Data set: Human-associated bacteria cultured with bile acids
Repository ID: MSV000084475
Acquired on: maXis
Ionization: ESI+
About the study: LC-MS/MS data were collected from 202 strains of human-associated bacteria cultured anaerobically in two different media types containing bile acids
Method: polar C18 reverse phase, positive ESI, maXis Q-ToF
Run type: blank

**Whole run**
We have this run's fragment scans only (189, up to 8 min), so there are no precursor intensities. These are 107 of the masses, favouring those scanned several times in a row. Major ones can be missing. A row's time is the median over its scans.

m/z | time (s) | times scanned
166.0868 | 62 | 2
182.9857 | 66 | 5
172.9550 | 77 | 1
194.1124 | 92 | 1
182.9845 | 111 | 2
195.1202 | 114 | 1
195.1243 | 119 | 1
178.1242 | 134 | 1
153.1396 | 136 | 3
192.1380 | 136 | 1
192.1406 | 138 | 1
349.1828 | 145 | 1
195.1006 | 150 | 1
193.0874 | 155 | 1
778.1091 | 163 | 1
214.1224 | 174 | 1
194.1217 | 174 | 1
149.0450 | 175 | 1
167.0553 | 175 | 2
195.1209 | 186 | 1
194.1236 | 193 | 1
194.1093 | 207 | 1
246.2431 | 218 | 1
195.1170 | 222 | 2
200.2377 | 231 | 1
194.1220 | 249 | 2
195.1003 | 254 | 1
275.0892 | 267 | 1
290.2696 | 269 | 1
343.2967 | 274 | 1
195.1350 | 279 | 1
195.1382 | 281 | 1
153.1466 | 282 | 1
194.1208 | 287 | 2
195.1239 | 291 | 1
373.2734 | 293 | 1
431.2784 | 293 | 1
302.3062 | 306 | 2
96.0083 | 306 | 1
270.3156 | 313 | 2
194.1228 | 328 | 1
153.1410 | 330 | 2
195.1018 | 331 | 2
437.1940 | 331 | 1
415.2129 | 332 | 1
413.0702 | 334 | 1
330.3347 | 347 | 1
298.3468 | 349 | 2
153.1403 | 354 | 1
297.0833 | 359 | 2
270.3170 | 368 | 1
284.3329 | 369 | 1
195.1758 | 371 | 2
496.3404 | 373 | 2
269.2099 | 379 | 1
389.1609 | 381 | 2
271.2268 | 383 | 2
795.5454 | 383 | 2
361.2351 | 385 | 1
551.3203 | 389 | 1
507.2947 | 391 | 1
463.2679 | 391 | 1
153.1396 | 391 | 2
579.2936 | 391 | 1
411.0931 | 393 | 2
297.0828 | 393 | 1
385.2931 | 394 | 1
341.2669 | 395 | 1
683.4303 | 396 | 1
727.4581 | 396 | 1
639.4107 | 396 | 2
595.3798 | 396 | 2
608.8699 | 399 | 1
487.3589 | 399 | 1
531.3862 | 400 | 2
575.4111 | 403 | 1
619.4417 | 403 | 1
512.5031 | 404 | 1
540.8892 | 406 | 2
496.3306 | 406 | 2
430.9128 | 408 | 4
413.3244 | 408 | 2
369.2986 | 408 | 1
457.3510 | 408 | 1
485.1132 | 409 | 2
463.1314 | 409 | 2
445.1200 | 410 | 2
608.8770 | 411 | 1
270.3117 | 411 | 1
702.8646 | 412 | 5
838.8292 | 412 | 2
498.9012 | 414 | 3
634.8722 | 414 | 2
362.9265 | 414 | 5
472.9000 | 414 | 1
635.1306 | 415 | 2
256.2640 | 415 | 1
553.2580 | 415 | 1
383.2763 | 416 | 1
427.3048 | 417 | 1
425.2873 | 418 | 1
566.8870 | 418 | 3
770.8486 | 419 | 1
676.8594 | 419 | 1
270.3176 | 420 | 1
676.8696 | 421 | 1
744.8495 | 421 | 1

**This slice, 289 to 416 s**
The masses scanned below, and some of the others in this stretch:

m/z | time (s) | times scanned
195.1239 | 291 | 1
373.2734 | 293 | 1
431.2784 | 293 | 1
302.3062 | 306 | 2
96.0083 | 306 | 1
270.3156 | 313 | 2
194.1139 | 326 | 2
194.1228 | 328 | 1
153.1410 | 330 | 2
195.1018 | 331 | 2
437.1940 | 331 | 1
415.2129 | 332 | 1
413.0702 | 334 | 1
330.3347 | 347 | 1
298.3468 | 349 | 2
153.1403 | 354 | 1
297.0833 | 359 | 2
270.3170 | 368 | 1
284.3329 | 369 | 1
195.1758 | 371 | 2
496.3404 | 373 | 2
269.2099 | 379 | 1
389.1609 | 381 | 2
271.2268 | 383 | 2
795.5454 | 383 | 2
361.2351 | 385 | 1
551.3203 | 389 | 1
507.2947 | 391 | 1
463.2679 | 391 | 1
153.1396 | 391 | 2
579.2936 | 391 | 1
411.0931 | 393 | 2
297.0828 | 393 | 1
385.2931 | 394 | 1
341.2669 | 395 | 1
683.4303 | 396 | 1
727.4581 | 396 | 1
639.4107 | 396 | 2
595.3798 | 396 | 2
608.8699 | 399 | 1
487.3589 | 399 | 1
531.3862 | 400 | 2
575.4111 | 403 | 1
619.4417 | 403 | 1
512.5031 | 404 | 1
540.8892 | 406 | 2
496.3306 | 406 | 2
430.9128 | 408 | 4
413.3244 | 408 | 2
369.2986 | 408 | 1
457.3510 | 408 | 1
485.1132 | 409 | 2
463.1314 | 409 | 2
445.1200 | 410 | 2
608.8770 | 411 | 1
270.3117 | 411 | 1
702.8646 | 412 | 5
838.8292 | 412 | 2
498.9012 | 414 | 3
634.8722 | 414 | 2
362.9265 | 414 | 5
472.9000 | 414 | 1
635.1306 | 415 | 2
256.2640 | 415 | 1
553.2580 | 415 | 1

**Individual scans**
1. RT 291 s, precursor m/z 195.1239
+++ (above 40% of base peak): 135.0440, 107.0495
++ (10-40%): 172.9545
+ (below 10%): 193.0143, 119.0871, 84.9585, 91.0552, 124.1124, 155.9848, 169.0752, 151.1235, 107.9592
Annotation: Low-mass fragments fit 151.1235 C9H15N2+, 124.1124 C8H14N+. No formula scored well. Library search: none.

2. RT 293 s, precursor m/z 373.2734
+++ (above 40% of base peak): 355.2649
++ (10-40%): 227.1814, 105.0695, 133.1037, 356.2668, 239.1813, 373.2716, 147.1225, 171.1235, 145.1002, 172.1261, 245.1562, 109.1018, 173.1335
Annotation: Composition C24H37O3+; not identified further.

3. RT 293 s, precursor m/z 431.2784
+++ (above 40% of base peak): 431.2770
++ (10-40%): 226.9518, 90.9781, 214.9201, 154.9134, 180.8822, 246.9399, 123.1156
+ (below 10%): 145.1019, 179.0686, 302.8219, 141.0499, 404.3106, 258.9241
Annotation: Composition C24H40NaO5+; not identified further. A better scan would help confirm this.

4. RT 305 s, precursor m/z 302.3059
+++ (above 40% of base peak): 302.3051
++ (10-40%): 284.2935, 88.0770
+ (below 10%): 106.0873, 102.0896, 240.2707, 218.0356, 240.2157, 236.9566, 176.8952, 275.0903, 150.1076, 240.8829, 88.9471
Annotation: C18H40NO2+; most likely C18H39NO2 as [M+H]+. No structure assigned.

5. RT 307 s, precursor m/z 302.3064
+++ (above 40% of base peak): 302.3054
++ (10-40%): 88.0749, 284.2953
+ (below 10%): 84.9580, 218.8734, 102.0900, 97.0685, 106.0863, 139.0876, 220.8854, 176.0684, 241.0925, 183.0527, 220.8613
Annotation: Ion formula probably C18H40NO2+.

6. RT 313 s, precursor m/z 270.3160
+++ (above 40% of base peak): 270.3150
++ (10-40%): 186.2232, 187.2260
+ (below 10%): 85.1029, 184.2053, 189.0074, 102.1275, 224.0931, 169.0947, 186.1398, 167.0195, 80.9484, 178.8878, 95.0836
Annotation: Composition C18H40N+; not identified further. A better scan would help confirm this.

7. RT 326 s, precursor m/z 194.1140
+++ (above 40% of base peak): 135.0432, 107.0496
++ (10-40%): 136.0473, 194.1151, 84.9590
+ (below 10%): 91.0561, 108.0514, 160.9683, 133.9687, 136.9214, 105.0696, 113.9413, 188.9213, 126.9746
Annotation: No formula scored well. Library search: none.

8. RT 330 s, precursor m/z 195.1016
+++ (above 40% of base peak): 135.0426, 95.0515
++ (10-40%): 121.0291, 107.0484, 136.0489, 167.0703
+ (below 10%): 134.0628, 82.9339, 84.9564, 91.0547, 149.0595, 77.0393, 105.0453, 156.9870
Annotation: Composition C11H15O3+; not identified further. A better scan would help confirm this.

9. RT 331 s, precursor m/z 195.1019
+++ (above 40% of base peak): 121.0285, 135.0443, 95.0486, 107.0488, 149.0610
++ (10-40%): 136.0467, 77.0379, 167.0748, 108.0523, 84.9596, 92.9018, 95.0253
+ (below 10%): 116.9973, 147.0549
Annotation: C11H15O3+; most likely C11H14O3 as [M+H]+. No structure assigned. A better scan would help confirm this. Confidence 0.74.
Annotated peaks: 77.0379 C6H5+ (loss of C5H10O3) | 95.0486 C6H7O+ (loss of C5H8O2) | 107.0488 C7H7O+ (loss of C4H8O2) | 121.0285 C7H5O2+ (loss of C4H10O) | 135.0443 C8H7O2+ (loss of C3H8O)

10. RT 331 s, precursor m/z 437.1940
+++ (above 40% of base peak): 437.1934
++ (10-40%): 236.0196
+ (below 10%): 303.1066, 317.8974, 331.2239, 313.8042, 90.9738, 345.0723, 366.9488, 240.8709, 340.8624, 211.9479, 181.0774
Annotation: Ion formula probably C24H30NaO6+. A better scan would help confirm this.

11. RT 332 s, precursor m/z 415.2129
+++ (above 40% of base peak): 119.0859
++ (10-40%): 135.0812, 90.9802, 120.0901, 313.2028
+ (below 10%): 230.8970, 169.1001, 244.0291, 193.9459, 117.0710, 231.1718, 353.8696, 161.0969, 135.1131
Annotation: Ion formula probably C24H31O6+. Confidence 0.81.
Annotated peaks: 119.0859 C9H11+ | 135.0812 C9H11O+ | 161.0969 C11H13O+

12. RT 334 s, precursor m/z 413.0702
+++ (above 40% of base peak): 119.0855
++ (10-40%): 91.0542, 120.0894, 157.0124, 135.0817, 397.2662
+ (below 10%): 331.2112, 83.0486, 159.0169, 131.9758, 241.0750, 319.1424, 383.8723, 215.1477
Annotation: Low-mass fragments fit 119.0855 C9H11+, 91.0542 C7H7+. No formula scored well. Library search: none.

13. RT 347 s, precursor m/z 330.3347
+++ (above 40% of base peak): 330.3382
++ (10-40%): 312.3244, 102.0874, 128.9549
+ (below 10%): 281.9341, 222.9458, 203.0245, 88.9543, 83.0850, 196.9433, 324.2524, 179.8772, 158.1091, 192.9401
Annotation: Composition C20H44NO2+; not identified further. A better scan would help confirm this.

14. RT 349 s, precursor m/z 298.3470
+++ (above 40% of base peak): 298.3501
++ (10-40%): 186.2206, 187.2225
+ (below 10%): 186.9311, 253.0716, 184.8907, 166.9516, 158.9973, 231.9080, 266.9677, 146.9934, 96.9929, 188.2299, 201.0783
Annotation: No formula scored well. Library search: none.

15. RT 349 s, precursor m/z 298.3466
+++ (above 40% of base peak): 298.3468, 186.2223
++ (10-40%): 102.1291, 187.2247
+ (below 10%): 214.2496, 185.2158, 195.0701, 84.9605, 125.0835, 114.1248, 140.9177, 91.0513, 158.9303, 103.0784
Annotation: Composition C20H44N+; not identified further. Confidence 0.98. Class: Organonitrogen compounds. A better scan would help confirm this.
Annotated peaks: 186.2223 C12H28N+ (loss of C8H16) | 298.3468 C20H44N+ (precursor)

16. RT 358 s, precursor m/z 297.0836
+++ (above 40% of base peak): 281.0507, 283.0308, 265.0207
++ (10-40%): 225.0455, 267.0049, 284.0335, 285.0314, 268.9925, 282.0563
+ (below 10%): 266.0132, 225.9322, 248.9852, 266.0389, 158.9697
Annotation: Reads as siloxane background ion. Confidence 0.95.

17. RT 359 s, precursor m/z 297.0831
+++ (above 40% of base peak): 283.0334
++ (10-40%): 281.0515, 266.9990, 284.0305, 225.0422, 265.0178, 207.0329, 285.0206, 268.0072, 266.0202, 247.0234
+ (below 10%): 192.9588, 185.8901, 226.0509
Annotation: Reads as siloxane background ion. A better scan would help confirm this. Confidence 0.93.

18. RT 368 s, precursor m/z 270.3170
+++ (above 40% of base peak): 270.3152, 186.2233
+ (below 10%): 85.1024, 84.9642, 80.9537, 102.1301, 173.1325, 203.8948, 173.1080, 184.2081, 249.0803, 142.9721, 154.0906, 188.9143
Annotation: Ion formula probably C18H40N+. A better scan would help confirm this.

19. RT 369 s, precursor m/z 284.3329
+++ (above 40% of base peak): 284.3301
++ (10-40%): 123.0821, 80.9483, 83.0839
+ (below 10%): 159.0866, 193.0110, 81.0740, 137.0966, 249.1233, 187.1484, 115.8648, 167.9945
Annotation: Ion formula probably C19H42N+. A better scan would help confirm this.

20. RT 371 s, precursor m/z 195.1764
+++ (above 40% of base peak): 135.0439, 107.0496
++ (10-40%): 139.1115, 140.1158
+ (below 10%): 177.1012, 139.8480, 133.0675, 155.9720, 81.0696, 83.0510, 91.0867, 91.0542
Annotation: No formula scored well. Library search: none.

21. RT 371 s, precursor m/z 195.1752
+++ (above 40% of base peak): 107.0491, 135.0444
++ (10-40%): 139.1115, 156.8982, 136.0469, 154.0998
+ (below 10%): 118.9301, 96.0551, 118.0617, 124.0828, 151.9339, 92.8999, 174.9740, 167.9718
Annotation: C13H23O+; most likely C13H22O as [M+H]+. No structure assigned.

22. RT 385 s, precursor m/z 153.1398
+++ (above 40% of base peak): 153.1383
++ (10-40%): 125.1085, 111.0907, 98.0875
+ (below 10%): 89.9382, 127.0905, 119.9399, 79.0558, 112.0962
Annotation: Neutral losses: C2H4 to 125.1085. No formula scored well. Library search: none.

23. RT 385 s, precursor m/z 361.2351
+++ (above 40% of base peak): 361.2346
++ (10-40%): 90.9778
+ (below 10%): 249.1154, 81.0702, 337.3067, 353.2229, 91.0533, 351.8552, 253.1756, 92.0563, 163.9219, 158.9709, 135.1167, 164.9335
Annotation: Ion formula probably C20H34NaO4+.

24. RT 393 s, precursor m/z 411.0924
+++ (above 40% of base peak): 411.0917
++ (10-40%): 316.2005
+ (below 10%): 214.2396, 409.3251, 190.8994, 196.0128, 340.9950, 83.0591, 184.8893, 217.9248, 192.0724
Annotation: Ion formula probably C20H15F3N2NaO3+. Another ion of the same compound would help confirm this.

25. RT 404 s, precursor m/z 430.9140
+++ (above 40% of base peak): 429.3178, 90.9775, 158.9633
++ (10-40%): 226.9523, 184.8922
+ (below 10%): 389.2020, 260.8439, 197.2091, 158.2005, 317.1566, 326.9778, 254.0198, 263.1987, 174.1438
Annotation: Reads as salt cluster ion. Confidence 0.80.

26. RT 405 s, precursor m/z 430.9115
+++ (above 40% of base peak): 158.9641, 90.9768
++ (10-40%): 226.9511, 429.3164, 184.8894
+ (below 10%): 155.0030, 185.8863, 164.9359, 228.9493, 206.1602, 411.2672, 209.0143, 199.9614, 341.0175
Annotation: Reads as salt cluster ion. Confidence 0.84.

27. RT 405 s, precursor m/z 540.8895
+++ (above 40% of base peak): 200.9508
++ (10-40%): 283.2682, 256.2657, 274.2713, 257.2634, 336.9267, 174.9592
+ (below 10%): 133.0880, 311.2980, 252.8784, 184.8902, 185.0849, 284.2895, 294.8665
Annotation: Reads as inorganic or metal-containing ion. A better scan would help confirm this. Confidence 0.76.

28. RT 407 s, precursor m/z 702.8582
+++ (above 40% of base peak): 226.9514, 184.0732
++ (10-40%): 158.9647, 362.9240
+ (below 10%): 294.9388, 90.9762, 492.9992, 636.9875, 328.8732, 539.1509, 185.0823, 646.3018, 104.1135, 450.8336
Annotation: Reads as salt cluster ion. A better scan would help confirm this. Confidence 0.80.

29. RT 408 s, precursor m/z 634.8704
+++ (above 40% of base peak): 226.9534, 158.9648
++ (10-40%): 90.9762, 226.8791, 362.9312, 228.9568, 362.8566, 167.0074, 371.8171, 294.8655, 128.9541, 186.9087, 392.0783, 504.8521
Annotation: Reads as inorganic or metal-containing ion. Confidence 0.65.

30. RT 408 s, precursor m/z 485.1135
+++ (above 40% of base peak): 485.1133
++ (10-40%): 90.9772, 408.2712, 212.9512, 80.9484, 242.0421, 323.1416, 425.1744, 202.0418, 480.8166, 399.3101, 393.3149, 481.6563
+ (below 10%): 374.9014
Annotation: Ion formula probably C23H21F3N2NaO3S+. Another ion of the same compound would help confirm this.

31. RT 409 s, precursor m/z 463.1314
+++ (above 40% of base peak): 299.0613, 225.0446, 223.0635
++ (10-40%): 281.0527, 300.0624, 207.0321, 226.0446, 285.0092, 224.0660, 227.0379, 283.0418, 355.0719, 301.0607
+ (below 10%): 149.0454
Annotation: No formula scored well. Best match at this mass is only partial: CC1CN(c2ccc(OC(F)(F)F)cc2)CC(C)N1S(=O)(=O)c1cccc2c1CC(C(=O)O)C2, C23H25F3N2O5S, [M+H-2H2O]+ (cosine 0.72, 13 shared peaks).

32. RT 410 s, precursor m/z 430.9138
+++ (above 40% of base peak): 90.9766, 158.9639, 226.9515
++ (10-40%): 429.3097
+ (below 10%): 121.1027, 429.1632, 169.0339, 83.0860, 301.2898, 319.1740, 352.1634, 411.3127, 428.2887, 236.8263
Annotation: Reads as salt cluster ion. Confidence 0.84.

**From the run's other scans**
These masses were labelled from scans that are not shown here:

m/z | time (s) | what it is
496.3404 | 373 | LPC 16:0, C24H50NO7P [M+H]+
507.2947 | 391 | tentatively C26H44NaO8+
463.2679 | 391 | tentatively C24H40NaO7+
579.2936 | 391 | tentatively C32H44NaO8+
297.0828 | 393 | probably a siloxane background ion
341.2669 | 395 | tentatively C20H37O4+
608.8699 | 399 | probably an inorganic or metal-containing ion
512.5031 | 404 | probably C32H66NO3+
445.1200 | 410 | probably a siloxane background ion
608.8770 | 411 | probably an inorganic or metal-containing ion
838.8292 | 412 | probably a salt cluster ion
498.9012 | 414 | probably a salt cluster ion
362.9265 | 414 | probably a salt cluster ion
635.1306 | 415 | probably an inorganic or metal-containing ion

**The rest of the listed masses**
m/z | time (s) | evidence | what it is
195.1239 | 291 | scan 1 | unlabelled
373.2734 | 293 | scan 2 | probably C24H37O3+
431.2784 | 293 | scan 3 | probably C24H40NaO5+
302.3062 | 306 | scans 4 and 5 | probably C18H39NO2 [M+H]+
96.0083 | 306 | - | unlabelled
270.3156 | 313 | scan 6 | probably C18H40N+
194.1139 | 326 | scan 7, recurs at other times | unlabelled (perhaps background, or a peak's tail)
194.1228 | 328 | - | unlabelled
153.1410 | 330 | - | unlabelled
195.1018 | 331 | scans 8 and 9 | probably C11H14O3 [M+H]+
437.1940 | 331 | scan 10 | tentatively C24H30NaO6+
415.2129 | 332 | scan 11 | tentatively C24H31O6+
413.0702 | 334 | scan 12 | unlabelled
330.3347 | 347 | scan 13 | probably C20H44NO2+
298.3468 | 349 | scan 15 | probably C20H44N+
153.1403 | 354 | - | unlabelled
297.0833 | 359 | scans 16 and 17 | probably a siloxane background ion
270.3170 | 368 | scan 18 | tentatively C18H40N+
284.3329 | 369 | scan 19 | tentatively C19H42N+
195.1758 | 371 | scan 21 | probably C13H22O [M+H]+
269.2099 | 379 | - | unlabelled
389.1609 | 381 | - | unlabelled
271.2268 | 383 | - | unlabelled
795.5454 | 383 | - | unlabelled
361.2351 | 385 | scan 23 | tentatively C20H34NaO4+
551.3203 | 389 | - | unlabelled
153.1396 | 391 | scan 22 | unlabelled
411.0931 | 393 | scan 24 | tentatively C20H15F3N2NaO3+
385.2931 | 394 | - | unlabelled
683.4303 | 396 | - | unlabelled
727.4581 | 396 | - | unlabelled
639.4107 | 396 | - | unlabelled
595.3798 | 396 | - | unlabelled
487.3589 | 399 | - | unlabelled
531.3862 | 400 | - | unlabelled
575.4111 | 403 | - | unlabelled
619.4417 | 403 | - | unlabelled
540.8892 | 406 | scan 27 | probably an inorganic or metal-containing ion
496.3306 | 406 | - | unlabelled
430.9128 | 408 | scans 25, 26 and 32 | probably a salt cluster ion
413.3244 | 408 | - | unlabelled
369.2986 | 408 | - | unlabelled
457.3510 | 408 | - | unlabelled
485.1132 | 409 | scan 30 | tentatively C23H21F3N2NaO3S+
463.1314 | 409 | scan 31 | unlabelled
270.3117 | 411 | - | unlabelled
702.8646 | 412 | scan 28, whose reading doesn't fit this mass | unlabelled
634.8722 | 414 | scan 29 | probably an inorganic or metal-containing ion
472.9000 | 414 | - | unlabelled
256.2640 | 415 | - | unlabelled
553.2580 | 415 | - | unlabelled